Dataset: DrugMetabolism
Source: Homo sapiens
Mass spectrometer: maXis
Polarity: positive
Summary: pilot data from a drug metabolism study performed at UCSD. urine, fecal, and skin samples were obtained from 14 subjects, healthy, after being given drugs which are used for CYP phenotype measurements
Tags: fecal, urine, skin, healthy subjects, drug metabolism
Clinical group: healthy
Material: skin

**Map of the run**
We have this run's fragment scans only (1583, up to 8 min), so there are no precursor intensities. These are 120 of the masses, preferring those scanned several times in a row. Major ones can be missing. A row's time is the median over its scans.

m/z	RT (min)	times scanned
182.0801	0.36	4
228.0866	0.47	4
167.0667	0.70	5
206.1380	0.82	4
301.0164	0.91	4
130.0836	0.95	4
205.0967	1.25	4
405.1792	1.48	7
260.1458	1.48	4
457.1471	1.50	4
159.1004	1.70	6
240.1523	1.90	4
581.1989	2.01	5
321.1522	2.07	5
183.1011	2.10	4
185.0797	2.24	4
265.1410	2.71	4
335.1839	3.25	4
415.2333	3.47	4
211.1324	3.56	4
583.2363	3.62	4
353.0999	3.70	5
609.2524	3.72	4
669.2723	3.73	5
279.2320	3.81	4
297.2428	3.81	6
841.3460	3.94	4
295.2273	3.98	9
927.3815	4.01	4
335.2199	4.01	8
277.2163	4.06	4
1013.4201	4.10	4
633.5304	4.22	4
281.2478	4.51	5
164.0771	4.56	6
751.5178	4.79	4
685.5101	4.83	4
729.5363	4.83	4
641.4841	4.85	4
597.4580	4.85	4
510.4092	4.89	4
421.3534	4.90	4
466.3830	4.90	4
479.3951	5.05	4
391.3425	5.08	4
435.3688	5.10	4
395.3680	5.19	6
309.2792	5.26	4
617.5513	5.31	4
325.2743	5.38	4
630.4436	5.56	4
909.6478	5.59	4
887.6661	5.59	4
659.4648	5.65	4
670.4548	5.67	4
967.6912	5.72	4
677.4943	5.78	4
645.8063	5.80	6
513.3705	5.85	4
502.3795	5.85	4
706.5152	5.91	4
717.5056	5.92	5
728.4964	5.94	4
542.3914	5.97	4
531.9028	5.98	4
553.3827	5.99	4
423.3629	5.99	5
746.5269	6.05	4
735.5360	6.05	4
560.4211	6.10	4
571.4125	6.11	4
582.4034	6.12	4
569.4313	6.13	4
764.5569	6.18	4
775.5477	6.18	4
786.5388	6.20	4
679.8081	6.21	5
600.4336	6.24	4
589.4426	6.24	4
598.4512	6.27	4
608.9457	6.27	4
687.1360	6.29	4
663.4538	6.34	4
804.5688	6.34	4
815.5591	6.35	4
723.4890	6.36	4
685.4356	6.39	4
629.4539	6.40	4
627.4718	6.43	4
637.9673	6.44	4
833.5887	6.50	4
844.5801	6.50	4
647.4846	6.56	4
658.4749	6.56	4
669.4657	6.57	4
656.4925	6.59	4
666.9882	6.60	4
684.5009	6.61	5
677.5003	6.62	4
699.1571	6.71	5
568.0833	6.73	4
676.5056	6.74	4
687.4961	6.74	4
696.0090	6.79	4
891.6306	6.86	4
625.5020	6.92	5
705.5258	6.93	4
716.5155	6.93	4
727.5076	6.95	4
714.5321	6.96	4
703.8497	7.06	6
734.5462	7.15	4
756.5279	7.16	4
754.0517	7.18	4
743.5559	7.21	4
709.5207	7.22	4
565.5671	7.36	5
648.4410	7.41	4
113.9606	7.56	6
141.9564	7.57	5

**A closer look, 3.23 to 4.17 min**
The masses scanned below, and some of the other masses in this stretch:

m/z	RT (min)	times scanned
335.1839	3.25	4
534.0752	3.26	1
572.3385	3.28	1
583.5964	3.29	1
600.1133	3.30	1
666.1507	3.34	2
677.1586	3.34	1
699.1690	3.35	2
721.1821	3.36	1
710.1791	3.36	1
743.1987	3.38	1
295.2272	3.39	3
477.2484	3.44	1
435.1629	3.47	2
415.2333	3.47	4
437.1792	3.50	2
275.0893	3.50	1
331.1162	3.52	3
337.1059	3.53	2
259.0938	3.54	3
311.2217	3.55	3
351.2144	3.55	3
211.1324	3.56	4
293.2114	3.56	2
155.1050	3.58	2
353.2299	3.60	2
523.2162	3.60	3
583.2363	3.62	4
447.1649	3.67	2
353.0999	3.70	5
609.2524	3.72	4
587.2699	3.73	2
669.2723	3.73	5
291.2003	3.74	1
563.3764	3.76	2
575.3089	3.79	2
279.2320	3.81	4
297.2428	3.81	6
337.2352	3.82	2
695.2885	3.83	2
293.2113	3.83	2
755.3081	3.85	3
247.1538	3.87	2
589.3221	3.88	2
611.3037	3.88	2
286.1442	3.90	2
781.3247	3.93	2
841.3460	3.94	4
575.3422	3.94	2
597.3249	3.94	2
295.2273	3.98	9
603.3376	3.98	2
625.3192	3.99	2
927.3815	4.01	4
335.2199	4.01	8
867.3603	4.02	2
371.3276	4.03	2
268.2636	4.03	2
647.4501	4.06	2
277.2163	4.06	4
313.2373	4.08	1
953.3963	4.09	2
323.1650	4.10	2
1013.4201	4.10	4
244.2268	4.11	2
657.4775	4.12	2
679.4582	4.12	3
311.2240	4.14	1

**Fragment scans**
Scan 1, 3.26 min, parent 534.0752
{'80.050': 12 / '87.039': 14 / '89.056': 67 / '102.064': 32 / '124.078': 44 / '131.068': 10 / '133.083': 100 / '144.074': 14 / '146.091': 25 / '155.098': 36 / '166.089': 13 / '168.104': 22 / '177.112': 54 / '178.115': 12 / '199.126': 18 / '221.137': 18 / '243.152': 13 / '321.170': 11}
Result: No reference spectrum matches. No formula scored well. By mass alone: 102.064 C3H8N3O+, 80.050 C5H6N+.

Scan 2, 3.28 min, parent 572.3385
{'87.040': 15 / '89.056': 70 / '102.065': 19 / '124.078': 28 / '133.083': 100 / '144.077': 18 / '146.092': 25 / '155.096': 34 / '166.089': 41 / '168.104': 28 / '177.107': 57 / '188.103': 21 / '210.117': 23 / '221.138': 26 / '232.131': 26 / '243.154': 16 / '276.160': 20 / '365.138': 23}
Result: Likely [N-]=[N+]=NCCOCCOCCOCCOCCOCCOCCOCCOCCOCCOCCOCCO (C24H49N3O12, [M+H]+). (p = 0.71).
Ranked candidates for C24H49N3O12 [M+H]+:
- [N-]=[N+]=NCCOCCOCCOCCOCCOCCOCCOCCOCCOCCOCCOCCO, p=0.71
- not listed, p=0.29
Annotated peaks:
- 102.065: C3H8N3O+
- 144.077: C5H10N3O2+
- 146.092: C5H12N3O2+
- 221.138: C10H21O5+
- 232.131: C14H18NO2+
- 365.138: C10H25N2O12+

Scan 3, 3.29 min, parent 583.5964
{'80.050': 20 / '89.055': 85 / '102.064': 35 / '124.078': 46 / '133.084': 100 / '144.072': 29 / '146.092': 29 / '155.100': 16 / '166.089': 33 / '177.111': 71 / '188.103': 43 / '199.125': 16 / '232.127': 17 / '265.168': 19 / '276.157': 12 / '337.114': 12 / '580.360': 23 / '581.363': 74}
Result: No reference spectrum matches. No formula scored well. By mass alone: 80.050 C5H6N+.

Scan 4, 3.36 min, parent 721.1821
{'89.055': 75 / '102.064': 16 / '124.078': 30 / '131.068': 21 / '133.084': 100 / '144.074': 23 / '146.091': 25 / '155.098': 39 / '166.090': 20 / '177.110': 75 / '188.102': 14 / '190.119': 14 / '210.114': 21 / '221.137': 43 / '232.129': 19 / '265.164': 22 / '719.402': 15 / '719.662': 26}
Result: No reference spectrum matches. No formula scored well. By mass alone: 144.074 C5H10N3O2+.

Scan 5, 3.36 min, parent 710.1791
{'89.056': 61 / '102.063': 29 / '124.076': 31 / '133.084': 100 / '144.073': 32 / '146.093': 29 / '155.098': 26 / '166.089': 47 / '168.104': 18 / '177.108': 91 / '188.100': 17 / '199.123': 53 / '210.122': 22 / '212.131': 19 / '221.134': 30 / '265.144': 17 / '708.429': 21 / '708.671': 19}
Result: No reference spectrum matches. No formula scored well. By mass alone: 124.076 C7H10NO+.

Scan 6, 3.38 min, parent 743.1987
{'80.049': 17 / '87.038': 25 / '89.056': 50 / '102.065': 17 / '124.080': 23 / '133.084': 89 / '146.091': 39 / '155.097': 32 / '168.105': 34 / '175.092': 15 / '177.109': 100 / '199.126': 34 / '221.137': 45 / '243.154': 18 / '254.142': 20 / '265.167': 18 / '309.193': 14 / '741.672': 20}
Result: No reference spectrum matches. No formula scored well. By mass alone: 80.049 C5H6N+.

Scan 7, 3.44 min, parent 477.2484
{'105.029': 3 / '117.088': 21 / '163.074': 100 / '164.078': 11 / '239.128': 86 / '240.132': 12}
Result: Ion formula C26H37O8+; adduct and structure open. (p = 0.99).
Annotated peaks:
- 163.074: C10H11O2+
- 239.128: C13H19O4+

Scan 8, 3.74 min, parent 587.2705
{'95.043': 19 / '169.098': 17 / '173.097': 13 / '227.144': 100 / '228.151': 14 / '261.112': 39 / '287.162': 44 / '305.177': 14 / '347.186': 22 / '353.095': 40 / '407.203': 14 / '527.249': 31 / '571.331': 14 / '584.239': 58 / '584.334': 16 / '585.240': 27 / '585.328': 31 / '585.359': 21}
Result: Tentative composition C28H43O13+. This ion alone may not settle the call.

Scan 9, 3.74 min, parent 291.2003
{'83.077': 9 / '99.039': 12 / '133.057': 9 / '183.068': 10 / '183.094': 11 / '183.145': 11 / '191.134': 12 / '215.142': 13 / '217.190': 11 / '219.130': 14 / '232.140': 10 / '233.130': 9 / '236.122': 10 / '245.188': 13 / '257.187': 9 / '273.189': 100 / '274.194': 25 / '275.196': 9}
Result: Tentative composition C15H31O3S+. A better scan would help confirm this.

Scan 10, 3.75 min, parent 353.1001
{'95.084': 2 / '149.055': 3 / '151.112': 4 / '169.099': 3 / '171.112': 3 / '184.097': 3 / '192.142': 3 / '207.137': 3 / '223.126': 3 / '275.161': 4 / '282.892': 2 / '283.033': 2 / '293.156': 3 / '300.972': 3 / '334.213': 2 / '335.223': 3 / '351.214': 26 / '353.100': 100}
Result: Tentative composition C18H18NaO6+. This ion alone may not settle the call.

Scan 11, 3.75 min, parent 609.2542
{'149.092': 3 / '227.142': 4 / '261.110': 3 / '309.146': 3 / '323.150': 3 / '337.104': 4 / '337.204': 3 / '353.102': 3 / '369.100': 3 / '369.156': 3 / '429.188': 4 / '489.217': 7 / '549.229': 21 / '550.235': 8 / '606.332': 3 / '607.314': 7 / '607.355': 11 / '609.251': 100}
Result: Tentative composition C28H42NaO13+. A better scan would help confirm this. (p = 0.77).
Annotated peaks:
- 149.092: C8H14NaO+
- 227.142: C16H19O+
- 429.188: C22H30NaO7+
- 609.251: C28H42NaO13+ precursor

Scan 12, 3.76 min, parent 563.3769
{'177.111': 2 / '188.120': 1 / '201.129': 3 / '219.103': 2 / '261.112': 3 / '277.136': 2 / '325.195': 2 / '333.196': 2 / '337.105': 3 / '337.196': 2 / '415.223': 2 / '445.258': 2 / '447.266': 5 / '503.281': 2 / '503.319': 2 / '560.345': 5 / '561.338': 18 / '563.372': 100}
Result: Tentative composition C27H56NaO10+. This ion alone may not settle the call.

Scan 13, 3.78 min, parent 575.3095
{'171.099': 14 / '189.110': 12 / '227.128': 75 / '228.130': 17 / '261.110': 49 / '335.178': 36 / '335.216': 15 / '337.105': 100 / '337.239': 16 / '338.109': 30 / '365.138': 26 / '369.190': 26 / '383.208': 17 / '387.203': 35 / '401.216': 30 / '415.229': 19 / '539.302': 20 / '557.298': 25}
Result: Ion formula C28H47O12+; adduct and structure open. A better scan would help confirm this. (p = 0.93).
Annotated peaks:
- 171.099: C9H15O3+
- 189.110: C9H17O4+
- 227.128: C12H19O4+
- 261.110: C15H17O4+
- 335.216: C20H31O4+
- 365.138: C15H25O10+
- 369.190: C19H29O7+
- 383.208: C20H31O7+
- 387.203: C19H31O8+
- 401.216: C20H33O8+
- 415.229: C21H35O8+
- 557.298: C28H45O11+

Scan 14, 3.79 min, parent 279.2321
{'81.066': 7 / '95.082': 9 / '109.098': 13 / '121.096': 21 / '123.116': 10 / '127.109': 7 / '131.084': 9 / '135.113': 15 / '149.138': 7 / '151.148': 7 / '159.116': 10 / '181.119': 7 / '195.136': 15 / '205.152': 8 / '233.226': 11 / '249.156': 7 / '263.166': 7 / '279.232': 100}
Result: Ion formula C18H31O2+; adduct and structure open.

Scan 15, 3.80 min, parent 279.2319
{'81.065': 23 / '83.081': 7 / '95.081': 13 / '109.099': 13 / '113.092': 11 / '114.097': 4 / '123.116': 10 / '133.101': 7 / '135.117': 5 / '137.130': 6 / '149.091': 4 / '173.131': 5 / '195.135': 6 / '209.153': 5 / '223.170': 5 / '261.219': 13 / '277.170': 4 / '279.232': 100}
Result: Ion formula C18H31O2+; adduct and structure open.

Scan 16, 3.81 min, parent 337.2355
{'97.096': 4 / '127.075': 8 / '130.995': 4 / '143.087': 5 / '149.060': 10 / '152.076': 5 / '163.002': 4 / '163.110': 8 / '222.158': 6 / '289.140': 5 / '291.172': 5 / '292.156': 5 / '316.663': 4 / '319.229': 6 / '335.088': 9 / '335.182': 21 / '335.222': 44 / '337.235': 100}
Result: Tentative composition C18H34NaO4+. This ion alone may not settle the call.

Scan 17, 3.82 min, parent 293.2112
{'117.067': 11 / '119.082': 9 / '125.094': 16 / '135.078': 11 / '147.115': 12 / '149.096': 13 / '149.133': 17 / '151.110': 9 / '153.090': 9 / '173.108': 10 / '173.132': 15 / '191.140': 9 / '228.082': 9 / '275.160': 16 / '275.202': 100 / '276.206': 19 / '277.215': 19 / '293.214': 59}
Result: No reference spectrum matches. No formula scored well. By mass alone: 149.133 C11H17+.

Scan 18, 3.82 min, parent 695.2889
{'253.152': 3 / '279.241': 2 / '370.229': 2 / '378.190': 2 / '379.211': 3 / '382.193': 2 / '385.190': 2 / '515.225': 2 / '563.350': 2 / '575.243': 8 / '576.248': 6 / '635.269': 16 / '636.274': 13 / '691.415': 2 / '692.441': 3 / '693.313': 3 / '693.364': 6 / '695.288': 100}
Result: Tentative composition C32H48NaO15+. (p = 0.61).
Annotated peaks:
- 253.152: C16H22NaO+
- 695.288: C32H48NaO15+ precursor

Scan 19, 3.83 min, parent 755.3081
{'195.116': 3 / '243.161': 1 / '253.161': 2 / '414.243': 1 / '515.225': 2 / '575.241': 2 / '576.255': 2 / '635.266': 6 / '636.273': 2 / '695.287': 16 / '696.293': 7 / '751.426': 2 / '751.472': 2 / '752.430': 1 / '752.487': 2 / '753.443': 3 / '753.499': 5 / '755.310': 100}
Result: Tentative composition C34H52NaO17+. (p = 0.66).
Annotated peaks:
- 195.116: C15H15+
- 253.161: C11H25O6+
- 575.241: C28H40NaO11+
- 755.310: C34H52NaO17+ precursor

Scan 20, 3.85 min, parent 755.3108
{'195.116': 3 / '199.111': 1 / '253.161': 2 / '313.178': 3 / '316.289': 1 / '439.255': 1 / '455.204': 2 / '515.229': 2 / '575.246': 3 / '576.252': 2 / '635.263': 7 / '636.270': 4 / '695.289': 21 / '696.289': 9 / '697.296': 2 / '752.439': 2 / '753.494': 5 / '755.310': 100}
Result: Tentative composition C34H52NaO17+. (p = 0.66).
Annotated peaks:
- 195.116: C15H15+
- 199.111: C14H15O+
- 253.161: C11H25O6+
- 755.310: C34H52NaO17+ precursor

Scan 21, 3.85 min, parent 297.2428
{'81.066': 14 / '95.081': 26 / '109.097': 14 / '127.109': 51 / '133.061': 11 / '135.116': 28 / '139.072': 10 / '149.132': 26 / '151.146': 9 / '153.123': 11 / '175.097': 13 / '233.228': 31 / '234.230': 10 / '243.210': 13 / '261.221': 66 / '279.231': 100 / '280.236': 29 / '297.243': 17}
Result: Ion formula C18H33O3+; adduct and structure open. A better scan would help confirm this. (p = 0.97).
Annotated peaks:
- 135.116: C10H15+
- 149.132: C11H17+
- 151.146: C11H19+
- 243.210: C18H27+
- 261.221: C18H29O+
- 279.231: C18H31O2+
- 297.243: C18H33O3+ precursor

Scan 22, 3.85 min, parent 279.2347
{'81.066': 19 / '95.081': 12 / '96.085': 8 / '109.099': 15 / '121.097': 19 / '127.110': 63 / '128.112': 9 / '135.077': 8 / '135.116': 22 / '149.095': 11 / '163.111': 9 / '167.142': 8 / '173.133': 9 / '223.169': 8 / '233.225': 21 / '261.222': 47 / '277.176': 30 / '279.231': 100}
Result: Ion formula C18H31O2+; adduct and structure open. A better scan would help confirm this. (p = 0.96).
Annotated peaks:
- 127.110: C8H15O+
- 135.116: C10H15+
- 149.095: C10H13O+
- 163.111: C11H15O+
- 167.142: C11H19O+
- 223.169: C14H23O2+
- 233.225: C17H29+
- 261.222: C18H29O+
- 279.231: C18H31O2+ precursor

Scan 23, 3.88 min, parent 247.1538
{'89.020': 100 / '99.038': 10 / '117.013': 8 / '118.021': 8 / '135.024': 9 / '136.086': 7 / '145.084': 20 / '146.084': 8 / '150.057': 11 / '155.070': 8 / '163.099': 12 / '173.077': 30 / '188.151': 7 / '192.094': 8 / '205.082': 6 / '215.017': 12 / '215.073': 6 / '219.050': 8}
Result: Tentative composition C12H23O5+. A better scan would help confirm this. Much of the strong signal is not assigned to this ion.

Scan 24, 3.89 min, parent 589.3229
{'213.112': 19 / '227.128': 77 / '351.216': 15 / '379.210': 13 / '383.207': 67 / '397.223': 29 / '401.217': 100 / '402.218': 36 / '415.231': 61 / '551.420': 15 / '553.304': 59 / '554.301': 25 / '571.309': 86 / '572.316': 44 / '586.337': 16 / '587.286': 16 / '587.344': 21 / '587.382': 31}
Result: Tentative composition C29H49O12+.
Annotated peaks:
- 213.112: C11H17O4+
- 227.128: C12H19O4+
- 351.216: C20H31O5+
- 379.210: C21H31O6+
- 383.207: C20H31O7+
- 397.223: C21H33O7+
- 401.217: C20H33O8+
- 415.231: C21H35O8+
- 571.309: C29H47O11+

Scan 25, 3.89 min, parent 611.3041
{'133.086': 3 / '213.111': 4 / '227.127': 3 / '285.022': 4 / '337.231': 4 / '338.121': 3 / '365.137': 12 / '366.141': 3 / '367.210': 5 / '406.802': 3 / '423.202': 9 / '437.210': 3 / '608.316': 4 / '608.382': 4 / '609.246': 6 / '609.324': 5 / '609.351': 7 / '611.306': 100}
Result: Tentative composition C29H48NaO12+.
Annotated peaks:
- 133.086: C6H13O3+
- 213.111: C11H17O4+
- 227.127: C12H19O4+
- 337.231: C18H34NaO4+
- 365.137: C13H26NaO10+
- 423.202: C22H31O8+
- 611.306: C29H48NaO12+ precursor

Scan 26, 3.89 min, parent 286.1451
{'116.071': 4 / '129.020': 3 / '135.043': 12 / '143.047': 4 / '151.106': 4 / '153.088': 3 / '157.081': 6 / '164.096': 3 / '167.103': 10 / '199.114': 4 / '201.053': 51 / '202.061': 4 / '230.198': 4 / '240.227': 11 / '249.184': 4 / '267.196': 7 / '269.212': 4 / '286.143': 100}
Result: Tentative composition C17H20NO3+. (p = 0.86).
Annotated peaks:
- 116.071: C5H10NO2+
- 135.043: C8H7O2+
- 143.047: C10H7O+
- 201.053: C12H9O3+
- 286.143: C17H20NO3+ precursor

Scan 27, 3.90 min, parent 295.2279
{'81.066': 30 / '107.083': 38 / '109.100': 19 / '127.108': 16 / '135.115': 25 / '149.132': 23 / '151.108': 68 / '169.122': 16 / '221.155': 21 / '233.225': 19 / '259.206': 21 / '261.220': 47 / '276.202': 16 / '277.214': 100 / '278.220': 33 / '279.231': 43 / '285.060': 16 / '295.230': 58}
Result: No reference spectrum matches. No formula scored well. Neutral losses: H2O to 277.214, 2 H2O to 259.206. By mass alone: 149.132 C11H17+.

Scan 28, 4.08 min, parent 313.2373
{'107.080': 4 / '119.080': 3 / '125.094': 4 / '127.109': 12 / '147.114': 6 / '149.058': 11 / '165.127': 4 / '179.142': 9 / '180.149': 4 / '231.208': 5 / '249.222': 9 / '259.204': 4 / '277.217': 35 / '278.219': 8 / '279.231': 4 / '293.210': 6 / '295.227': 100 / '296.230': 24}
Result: Likely formula C18H32O4 ([M+H]+, ion C18H33O4+). (p = 0.83).
Annotated peaks:
- 127.109: C8H15O+
- 149.058: C9H9O2+
- 165.127: C11H17O+
- 179.142: C12H19O+
- 231.208: C17H27+
- 277.217: C18H29O2+
- 295.227: C18H31O3+

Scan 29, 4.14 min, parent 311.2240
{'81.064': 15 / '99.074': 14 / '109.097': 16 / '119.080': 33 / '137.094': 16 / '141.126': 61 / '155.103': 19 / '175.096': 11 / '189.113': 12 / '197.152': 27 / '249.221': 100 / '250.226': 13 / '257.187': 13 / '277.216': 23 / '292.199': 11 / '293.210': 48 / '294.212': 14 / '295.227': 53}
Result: Tentative composition C18H31O4+. A better scan would help confirm this. (p = 0.85).
Annotated peaks:
- 137.094: C9H13O+
- 141.126: C9H17O+
- 175.096: C8H15O4+
- 197.152: C12H21O2+
- 249.221: C17H29O+
- 257.187: C18H25O+
- 293.210: C18H29O3+

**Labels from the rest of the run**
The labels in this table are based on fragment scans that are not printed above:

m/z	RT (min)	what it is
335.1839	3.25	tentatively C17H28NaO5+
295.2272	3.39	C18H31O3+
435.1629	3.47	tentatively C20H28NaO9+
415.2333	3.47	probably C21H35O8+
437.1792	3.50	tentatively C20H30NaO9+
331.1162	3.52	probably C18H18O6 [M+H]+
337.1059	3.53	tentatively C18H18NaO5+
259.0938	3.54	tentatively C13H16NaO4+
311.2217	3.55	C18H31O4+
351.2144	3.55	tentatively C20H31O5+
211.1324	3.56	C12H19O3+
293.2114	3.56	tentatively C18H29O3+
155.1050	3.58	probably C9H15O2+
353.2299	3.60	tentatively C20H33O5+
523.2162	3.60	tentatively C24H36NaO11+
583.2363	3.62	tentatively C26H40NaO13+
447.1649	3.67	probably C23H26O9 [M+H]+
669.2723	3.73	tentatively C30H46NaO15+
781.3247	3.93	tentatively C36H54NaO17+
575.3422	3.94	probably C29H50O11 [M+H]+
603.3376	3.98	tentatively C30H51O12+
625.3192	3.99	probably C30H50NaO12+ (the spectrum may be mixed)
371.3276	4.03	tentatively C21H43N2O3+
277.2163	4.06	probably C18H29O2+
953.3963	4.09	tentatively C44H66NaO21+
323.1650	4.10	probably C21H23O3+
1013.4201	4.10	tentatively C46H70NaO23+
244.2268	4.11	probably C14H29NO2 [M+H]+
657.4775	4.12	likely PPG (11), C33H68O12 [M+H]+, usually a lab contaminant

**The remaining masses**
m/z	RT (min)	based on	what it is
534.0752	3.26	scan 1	not assigned
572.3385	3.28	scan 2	likely [N-]=[N+]=NCCOCCOCCOCCOCCOCCOCCOCCOCCOCCOCCOCCO, C24H49N3O12 [M+H]+, usually a lab contaminant
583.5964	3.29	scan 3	not assigned
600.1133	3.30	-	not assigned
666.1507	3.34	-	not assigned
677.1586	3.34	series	likely an ethoxylated polymer, one of a series with steps of C2H4O
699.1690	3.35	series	likely an ethoxylated polymer, one of a series with steps of C2H4O
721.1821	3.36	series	likely an ethoxylated polymer, one of a series with steps of C2H4O
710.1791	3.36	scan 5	not assigned
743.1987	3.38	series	likely an ethoxylated polymer, one of a series with steps of C2H4O
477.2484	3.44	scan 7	C26H37O8+
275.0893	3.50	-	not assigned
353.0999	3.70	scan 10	tentatively C18H18NaO6+
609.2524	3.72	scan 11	tentatively C28H42NaO13+
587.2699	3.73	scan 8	tentatively C28H43O13+
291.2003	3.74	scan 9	tentatively C15H31O3S+
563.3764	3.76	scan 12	tentatively C27H56NaO10+
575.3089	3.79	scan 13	probably C28H47O12+
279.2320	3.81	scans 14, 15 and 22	probably C18H31O2+
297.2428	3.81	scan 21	probably C18H33O3+
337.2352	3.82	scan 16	tentatively C18H34NaO4+
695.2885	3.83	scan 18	tentatively C32H48NaO15+
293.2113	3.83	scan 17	not assigned
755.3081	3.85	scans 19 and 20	tentatively C34H52NaO17+
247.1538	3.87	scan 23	tentatively C12H23O5+ (the spectrum may be mixed)
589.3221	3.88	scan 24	tentatively C29H49O12+
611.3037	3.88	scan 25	tentatively C29H48NaO12+
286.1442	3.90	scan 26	tentatively C17H20NO3+
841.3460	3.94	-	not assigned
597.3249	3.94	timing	probably [M+Na]+ of the molecule that gives 575.3422 (C29H50O11)
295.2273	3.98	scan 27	not assigned
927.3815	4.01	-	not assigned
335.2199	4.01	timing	probably [M+Na]+ of the molecule that gives 313.2373 (C18H32O4)
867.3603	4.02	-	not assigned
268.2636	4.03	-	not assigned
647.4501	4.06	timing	probably [2M+Na]+ of the molecule that gives 313.2373 (C18H32O4)
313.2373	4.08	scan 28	probably C18H32O4 [M+H]+
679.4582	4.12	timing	probably [M+Na]+ of the molecule that gives 657.4775 (likely PPG (11)), usually a lab contaminant
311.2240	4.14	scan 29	tentatively C18H31O4+

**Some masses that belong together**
- At 3.94 min, 2 masses probably come from one molecule, C29H50O11: 575.3422 [M+H]+ and 597.3249 [M+Na]+.
- At 4.08 min, 3 masses probably come from one molecule, C18H32O4: 313.2373 [M+H]+, 335.2199 [M+Na]+ and 647.4501 [2M+Na]+.
- At 4.12 min, 2 masses probably come from one molecule, likely PPG (11) (C33H68O12), usually a lab contaminant: 657.4775 [M+H]+ and 679.4582 [M+Na]+.